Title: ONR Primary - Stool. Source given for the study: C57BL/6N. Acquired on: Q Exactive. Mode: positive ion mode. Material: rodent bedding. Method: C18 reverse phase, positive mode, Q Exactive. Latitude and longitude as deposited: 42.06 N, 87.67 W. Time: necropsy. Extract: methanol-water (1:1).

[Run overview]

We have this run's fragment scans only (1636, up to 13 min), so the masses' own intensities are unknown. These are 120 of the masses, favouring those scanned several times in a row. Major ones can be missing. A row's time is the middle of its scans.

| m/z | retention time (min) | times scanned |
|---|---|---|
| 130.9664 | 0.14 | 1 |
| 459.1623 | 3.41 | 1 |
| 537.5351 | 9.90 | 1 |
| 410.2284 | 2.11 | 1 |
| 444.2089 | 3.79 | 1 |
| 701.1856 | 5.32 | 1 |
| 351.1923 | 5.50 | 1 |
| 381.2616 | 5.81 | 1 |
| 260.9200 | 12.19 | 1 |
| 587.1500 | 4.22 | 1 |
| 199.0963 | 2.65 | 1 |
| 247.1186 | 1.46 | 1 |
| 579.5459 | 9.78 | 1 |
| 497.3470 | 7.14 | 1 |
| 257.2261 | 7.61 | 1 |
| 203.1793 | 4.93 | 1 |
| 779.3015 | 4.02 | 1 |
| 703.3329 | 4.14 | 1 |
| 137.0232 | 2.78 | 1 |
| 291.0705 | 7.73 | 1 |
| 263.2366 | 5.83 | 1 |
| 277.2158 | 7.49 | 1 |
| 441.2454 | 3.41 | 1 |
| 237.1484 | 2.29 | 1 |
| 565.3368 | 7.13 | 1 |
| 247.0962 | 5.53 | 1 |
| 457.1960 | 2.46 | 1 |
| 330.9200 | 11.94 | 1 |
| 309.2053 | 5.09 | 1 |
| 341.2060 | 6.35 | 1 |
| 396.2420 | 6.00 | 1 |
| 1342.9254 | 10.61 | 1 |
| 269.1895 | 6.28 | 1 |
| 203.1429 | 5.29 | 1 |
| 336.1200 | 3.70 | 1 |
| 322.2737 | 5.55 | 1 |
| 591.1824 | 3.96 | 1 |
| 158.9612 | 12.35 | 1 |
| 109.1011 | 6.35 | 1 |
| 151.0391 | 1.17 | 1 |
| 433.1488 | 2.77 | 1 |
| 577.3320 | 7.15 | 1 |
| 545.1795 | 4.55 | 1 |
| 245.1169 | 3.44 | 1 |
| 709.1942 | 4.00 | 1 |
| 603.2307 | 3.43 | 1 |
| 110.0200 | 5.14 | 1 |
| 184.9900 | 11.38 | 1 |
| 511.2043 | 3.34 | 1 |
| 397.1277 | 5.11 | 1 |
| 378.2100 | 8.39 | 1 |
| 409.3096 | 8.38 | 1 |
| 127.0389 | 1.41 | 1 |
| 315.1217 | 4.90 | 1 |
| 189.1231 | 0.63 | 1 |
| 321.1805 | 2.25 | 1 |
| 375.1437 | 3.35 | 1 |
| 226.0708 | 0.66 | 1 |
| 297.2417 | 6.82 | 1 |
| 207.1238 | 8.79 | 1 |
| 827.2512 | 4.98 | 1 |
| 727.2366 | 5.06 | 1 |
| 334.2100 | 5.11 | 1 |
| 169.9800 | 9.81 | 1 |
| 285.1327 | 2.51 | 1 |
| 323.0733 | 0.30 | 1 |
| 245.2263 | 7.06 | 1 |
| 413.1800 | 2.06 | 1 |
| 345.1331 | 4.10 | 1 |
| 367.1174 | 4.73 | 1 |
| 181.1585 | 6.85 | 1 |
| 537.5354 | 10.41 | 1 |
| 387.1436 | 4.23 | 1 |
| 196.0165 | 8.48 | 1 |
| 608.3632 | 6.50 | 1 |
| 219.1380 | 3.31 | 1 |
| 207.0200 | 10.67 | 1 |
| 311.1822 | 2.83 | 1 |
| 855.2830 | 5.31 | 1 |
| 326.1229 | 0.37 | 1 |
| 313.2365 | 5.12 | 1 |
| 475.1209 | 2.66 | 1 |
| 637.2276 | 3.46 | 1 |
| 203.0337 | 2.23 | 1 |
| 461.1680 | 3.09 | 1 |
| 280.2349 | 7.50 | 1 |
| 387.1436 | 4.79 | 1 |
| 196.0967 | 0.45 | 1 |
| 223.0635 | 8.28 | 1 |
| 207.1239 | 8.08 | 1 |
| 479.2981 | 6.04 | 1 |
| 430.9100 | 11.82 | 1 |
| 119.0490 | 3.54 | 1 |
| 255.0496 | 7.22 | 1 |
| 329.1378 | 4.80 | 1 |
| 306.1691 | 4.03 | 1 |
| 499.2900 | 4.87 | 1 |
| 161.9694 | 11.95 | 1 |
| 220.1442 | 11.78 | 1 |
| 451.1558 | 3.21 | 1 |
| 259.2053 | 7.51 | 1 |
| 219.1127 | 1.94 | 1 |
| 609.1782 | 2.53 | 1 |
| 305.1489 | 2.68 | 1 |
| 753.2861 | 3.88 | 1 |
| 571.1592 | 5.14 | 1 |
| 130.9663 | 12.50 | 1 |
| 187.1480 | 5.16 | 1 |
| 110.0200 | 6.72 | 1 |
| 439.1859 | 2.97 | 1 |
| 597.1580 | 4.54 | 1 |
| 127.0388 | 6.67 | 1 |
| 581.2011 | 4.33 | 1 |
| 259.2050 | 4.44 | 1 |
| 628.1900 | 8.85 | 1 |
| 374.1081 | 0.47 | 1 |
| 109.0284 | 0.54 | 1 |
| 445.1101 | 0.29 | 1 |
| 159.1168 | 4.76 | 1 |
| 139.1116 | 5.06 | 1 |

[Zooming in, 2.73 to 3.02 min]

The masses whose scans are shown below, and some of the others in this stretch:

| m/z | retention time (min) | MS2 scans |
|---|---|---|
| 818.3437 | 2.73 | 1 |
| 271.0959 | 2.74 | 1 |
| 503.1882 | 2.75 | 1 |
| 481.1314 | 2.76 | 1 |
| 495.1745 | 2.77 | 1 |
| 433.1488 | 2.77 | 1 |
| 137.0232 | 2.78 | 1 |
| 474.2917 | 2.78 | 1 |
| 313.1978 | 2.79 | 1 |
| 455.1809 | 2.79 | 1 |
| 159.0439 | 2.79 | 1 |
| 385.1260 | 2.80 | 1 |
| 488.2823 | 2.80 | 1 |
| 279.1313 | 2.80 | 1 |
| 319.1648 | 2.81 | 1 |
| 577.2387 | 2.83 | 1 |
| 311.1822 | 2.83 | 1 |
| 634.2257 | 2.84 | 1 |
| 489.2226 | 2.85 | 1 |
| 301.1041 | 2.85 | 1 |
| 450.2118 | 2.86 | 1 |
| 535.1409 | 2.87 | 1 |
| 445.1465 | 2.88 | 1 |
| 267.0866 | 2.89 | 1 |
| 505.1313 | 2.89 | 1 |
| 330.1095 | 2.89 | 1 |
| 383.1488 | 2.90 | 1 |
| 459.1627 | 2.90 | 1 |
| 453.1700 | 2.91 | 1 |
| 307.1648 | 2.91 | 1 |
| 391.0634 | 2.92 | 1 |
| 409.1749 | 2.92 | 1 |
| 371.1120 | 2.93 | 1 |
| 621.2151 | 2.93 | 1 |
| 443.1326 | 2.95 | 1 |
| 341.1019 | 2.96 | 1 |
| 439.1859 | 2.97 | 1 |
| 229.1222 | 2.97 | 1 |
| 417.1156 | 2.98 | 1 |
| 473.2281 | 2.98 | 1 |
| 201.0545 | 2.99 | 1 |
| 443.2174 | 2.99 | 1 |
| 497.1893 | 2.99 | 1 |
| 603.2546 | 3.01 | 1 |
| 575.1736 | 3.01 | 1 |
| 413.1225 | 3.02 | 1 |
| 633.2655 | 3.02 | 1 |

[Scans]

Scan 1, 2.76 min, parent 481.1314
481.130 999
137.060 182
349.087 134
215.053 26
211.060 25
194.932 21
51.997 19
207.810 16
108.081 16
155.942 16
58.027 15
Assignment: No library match. Formula: undetermined. Small ions: 137.060 C8H9O2+, 108.081 C7H10N+.

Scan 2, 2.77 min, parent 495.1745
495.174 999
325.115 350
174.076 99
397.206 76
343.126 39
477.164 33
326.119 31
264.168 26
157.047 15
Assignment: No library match. Tentative formulas, best first: C18H31N4O10S+ 0.22. Small ions: 174.076 C7H12NO4+.

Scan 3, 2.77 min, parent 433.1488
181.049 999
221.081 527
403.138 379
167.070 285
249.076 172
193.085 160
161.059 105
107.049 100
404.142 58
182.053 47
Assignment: Ion C22H25O9+, likely [M+H]+ of C22H24O9; structure open.
Peaks:
107.049: C7H7O+
161.059: C10H9O2+
167.070: C9H11O3+
181.049: C9H9O4+
193.085: C11H13O3+
221.081: C12H13O4+
249.076: C13H13O5+
403.138: C21H23O8+ (CH2O lost)
Structure candidates for C22H24O9 [M+H]+, most likely first:
C=C(C(=O)c1cc(OC)c(O)c(OC)c1)C(CO)C(=O)c1cc(OC)c(O)c(OC)c1: 0.18
COc1cc(C2OC(=O)C3C(c4cc(OC)c(O)c(OC)c4)OCC23)cc(OC)c1O (in silico): 0.09
other: 0.73

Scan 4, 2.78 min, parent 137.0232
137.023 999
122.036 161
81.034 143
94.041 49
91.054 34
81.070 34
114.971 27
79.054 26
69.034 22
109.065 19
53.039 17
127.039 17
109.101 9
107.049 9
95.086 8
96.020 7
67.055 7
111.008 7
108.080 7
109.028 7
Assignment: Best ion formula, uncertain: C7H5O3+.

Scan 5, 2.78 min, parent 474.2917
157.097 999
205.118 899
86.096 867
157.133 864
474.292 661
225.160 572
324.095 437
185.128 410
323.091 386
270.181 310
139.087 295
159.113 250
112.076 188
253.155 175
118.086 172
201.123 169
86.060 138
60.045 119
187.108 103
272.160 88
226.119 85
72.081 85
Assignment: Ion C21H40N5O7+, likely [M+H]+ of C21H39N5O7; structure open.
Peaks:
60.045: C2H6NO+
72.081: C4H10N+
86.060: C4H8NO+
86.096: C5H12N+
112.076: C6H10NO+
118.086: C5H12NO2+
139.087: C7H11N2O+
157.097: C7H13N2O2+
157.133: C8H17N2O+
159.113: C7H15N2O2+
185.128: C9H17N2O2+
187.108: C8H15N2O3+
201.123: C9H17N2O3+
205.118: C8H17N2O4+
225.160: C12H21N2O2+
226.119: C10H16N3O3+
253.155: C13H21N2O3+
270.181: C13H24N3O3+
272.160: C12H22N3O4+
474.292: C21H40N5O7+ (precursor)

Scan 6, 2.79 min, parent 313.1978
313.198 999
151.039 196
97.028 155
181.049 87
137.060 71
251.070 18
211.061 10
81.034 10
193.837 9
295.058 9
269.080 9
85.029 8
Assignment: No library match. Formula: undetermined. Small ions: 97.028 C5H5O2+, 81.034 C5H5O+.

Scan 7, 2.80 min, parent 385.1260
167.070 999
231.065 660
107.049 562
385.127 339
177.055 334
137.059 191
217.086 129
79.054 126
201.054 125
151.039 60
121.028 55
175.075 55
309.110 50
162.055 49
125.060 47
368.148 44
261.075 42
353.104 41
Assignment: Ion C21H21O7+, likely [M+H]+ of C21H20O7; structure open.
Peaks:
79.054: C6H7+
107.049: C7H7O+
121.028: C7H5O2+
125.060: C7H9O2+
137.059: C8H9O2+
151.039: C8H7O3+
167.070: C9H11O3+
175.075: C11H11O2+
177.055: C10H9O3+
201.054: C12H9O3+
217.086: C13H13O3+
231.065: C13H11O4+
261.075: C14H13O5+
385.127: C21H21O7+ (precursor)

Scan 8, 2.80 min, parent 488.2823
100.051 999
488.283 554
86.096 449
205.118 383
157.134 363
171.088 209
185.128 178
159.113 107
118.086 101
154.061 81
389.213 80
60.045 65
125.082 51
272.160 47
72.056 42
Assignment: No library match. Formula: undetermined. Small ions: 171.088 C6H11N4O2+, 159.113 C7H15N2O2+, 157.134 C8H17N2O+, 154.061 C6H8N3O2+, 125.082 C5H9N4+, 118.086 C5H12NO2+, 100.051 C3H6N3O+, 86.096 C5H12N+, 60.045 C2H6NO+.

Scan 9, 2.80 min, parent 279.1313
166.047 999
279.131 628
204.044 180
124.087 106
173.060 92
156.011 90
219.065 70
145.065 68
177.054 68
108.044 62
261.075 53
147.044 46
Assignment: Best ion formula, uncertain: C12H20N2NaO4+.
Peaks:
108.044: C6H6NO+
145.065: C10H9O+
147.044: C9H7O2+
166.047: C6H9NNaO3+
173.060: C11H9O2+
177.054: C10H9O3+
279.131: C12H20N2NaO4+ (precursor)

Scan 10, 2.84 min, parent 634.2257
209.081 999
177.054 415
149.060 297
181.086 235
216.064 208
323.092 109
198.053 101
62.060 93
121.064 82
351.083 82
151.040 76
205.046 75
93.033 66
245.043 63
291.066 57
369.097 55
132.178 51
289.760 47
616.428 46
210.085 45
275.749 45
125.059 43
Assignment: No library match. Tentative formulas, best first: C32H37NNaO11+ 0.12. Small ions: 93.033 C6H5O+, 62.060 C2H8NO+.

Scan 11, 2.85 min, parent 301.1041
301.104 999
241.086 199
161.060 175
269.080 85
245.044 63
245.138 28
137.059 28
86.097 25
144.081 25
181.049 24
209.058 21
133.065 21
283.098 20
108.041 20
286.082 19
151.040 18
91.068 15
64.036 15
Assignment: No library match. Formula: undetermined. Small ions: 144.081 C10H10N+, 86.097 C5H12N+.

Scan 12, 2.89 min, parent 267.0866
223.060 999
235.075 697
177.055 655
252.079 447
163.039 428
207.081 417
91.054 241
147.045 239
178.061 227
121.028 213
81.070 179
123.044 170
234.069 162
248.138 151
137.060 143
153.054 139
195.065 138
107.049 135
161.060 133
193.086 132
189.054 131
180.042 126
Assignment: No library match. Formula: undetermined. Mass differences fit C2H2O3 to 193.086, C6H10O4 to 121.028, C6H8O6 to 91.054. Small ions: 153.054 C8H9O3+, 137.060 C8H9O2+, 123.044 C7H7O2+, 107.049 C7H7O+, 91.054 C7H7+, 81.070 C6H9+.

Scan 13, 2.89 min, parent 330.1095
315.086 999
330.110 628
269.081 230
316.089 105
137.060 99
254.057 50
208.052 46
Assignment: Reads as metal adduct ion.

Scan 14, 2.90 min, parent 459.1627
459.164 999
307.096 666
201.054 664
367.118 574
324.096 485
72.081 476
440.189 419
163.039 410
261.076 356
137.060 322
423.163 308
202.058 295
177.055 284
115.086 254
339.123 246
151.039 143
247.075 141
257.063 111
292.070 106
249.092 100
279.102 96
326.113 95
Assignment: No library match. Formula: undetermined. Small ions: 137.060 C8H9O2+, 115.086 C5H11N2O+, 72.081 C4H10N+.

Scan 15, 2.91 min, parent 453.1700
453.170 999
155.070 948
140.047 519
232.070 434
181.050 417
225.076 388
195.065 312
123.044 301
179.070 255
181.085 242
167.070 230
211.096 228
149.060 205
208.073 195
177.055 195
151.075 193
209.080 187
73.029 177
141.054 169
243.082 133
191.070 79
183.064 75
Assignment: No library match. Formula: undetermined. Small ions: 167.070 C9H11O3+, 155.070 C8H11O3+, 123.044 C7H7O2+, 73.029 C3H5O2+.

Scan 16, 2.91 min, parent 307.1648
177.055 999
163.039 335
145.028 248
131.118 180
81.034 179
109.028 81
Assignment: Formula C16H22N2O4, ion [M+H]+. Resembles N-(4-acetamidobutyl)-3-(4-hydroxy-3-methoxyphenyl)prop-2-enamide (C(CCNC(=O)C=Cc1ccc(O)c(OC)c1)CNC(C)=O) but not peak for peak; possibly an isomer.
Peaks:
131.118: C6H15N2O+
145.028: C9H5O2+
177.055: C10H9O3+

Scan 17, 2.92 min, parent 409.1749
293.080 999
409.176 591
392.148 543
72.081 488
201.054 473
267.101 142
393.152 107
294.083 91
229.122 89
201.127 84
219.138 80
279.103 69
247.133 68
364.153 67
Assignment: Ion C23H25N2O5+, likely [M+H]+ of C23H24N2O5; structure open.
Peaks:
72.081: C4H10N+
201.054: C12H9O3+
201.127: C14H17O+
219.138: C14H19O2+
229.122: C15H17O2+
247.133: C15H19O3+
267.101: C17H15O3+
293.080: C18H13O4+
364.153: C22H22NO4+ (CH3NO lost)
392.148: C23H22NO5+ (NH3 lost)
409.176: C23H25N2O5+ (precursor)

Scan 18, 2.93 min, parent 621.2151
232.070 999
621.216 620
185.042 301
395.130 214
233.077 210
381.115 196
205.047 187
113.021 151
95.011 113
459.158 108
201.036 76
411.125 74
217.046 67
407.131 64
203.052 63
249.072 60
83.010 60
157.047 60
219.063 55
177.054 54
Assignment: [M+Na]+ of C28H38O14; a weak lead is COc1cc(C(O)C(COC2OC(CO)C(O)C(O)C2O)Oc2c(OC)cc(C=CCO)cc2OC)cc(OC)c1O or something close to it.
Peaks:
83.010: C2H4NaO2+
95.011: C3H4NaO2+
113.021: C3H6NaO3+
157.047: C5H10NaO4+
177.054: C10H9O3+
185.042: C6H10NaO5+
201.036: C6H10NaO6+
203.052: C6H12NaO6+
205.047: C9H10NaO4+
217.046: C10H10NaO4+
219.063: C10H12NaO4+
232.070: C11H13NaO4+•
249.072: C11H14NaO5+
381.115: C16H22NaO9+
395.130: C17H24NaO9+
407.131: C18H24NaO9+
411.125: C17H24NaO10+
621.216: C28H38NaO14+ (precursor)
Structure candidates for C28H38O14 [M+Na]+, most likely first:
COc1cc(C(O)C(COC2OC(CO)C(O)C(O)C2O)Oc2c(OC)cc(C=CCO)cc2OC)cc(OC)c1O: 0.12
COc1cc(C(O)C(COC2C(O)OC(CO)C(O)C2O)Oc2c(OC)cc(C=CCO)cc2OC)cc(OC)c1O: 0.04
COc1cc(C(OC2OC(CO)C(O)C(O)C2O)C(CO)Oc2c(OC)cc(C=CCO)cc2OC)cc(OC)c1O: 0.04
other: 0.80

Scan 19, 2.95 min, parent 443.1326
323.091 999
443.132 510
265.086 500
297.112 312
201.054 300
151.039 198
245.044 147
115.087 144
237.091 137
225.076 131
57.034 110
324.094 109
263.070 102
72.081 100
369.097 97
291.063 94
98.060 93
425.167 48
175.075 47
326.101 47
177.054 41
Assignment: Best ion formula, uncertain: C23H23O9+.
Peaks:
57.034: C3H5O+
151.039: C8H7O3+
175.075: C11H11O2+
177.054: C10H9O3+
201.054: C12H9O3+
225.076: C11H13O5+
237.091: C16H13O2+
245.044: C13H9O5+
263.070: C17H11O3+
265.086: C17H13O3+
297.112: C18H17O4+
323.091: C19H15O5+
369.097: C20H17O7+ (C3H6O2 lost)
443.132: C23H23O9+ (precursor)

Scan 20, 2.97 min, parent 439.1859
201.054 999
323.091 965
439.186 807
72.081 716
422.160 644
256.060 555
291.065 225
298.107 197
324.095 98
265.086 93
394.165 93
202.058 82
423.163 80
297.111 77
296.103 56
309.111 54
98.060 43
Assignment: Best ion formula, uncertain: C24H27N2O6+.
Peaks:
72.081: C4H10N+
98.060: C5H8NO+
201.054: C12H9O3+
256.060: C14H10NO4+
265.086: C17H13O3+
291.065: C18H11O4+
297.111: C18H17O4+
298.107: C17H16NO4+
323.091: C19H15O5+
394.165: C23H24NO5+ (CH3NO lost)
422.160: C24H24NO6+ (NH3 lost)
439.186: C24H27N2O6+ (precursor)

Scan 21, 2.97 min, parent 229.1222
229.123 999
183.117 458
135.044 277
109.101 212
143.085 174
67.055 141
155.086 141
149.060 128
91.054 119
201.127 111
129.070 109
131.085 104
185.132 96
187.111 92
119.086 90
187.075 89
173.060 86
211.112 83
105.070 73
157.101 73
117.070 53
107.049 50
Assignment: Composition C15H17O2+; not identified further.
Peaks:
67.055: C5H7+
91.054: C7H7+
105.070: C8H9+
107.049: C7H7O+
109.101: C8H13+
117.070: C9H9+
119.086: C9H11+
129.070: C10H9+
131.085: C10H11+ (C5H6O2 lost)
135.044: C8H7O2+ (C7H10 lost)
143.085: C11H11+ (C4H6O2 lost)
149.060: C9H9O2+ (C6H8 lost)
155.086: C12H11+ (C3H6O2 lost)
157.101: C12H13+ (C3H4O2 lost)
173.060: C11H9O2+ (C4H8 lost)
183.117: C14H15+ (CH2O2 lost)
185.132: C14H17+ (CO2 lost)
187.075: C12H11O2+ (C3H6 lost)
187.111: C13H15O+ (C2H2O lost)
201.127: C14H17O+ (CO lost)
211.112: C15H15O+ (H2O lost)
229.123: C15H17O2+ (precursor)

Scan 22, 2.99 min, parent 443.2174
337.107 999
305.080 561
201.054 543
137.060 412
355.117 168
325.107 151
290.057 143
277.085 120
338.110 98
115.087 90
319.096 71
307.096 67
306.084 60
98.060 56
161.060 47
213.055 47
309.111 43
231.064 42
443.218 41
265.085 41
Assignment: Best ion formula, uncertain: C24H31N2O6+. Much of the strong signal is not assigned to this ion.

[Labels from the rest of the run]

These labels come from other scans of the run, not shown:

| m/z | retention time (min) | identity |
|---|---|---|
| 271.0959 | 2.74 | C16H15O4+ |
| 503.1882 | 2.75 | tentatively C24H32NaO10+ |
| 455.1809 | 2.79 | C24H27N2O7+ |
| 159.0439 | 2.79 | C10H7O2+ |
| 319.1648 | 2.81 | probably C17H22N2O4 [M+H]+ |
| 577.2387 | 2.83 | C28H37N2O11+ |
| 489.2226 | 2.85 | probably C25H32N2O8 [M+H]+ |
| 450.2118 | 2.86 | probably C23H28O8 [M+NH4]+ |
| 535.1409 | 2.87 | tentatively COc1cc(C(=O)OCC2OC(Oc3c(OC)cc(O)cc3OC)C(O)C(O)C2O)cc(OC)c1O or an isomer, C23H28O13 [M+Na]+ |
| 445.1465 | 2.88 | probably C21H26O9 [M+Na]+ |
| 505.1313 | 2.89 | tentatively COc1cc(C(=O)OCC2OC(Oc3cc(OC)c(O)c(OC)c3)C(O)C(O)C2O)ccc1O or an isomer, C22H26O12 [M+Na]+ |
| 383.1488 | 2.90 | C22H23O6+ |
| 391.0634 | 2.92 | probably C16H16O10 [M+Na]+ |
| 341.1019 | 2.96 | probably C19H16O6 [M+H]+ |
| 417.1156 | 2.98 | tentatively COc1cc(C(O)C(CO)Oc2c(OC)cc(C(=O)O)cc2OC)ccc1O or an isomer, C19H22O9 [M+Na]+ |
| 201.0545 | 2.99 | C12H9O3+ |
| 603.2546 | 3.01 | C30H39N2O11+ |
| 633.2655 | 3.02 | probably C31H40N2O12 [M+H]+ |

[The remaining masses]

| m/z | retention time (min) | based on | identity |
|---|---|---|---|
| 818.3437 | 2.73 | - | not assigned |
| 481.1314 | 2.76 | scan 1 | not assigned |
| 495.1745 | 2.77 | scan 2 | not assigned |
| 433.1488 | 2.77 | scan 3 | probably C22H24O9 [M+H]+ |
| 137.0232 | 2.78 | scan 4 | tentatively C7H5O3+ |
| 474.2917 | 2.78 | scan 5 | probably C21H39N5O7 [M+H]+ |
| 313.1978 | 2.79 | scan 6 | not assigned |
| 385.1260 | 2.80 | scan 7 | probably C21H20O7 [M+H]+ |
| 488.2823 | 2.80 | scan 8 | not assigned |
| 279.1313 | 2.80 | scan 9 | tentatively C12H20N2NaO4+ |
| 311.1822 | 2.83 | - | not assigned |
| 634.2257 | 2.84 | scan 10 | not assigned |
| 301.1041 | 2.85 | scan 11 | not assigned |
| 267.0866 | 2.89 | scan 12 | not assigned |
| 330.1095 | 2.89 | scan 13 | probably a metal adduct ion |
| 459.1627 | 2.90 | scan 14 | not assigned |
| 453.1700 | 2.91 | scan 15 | not assigned |
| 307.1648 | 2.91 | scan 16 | tentatively N-(4-acetamidobutyl)-3-(4-hydroxy-3-methoxyphenyl)prop-2-enamide or an isomer, C16H22N2O4 [M+H]+ |
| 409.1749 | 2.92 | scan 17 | probably C23H24N2O5 [M+H]+ |
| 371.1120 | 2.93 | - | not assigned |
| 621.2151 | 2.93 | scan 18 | tentatively COc1cc(C(O)C(COC2OC(CO)C(O)C(O)C2O)Oc2c(OC)cc(C=CCO)cc2OC)cc(OC)c1O or an isomer, C28H38O14 [M+Na]+ |
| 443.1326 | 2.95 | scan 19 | tentatively C23H23O9+ |
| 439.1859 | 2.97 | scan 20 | tentatively C24H27N2O6+ |
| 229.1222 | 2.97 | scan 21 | C15H17O2+ |
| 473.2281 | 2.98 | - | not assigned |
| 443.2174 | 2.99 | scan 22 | tentatively C24H31N2O6+ (the spectrum may be mixed) |
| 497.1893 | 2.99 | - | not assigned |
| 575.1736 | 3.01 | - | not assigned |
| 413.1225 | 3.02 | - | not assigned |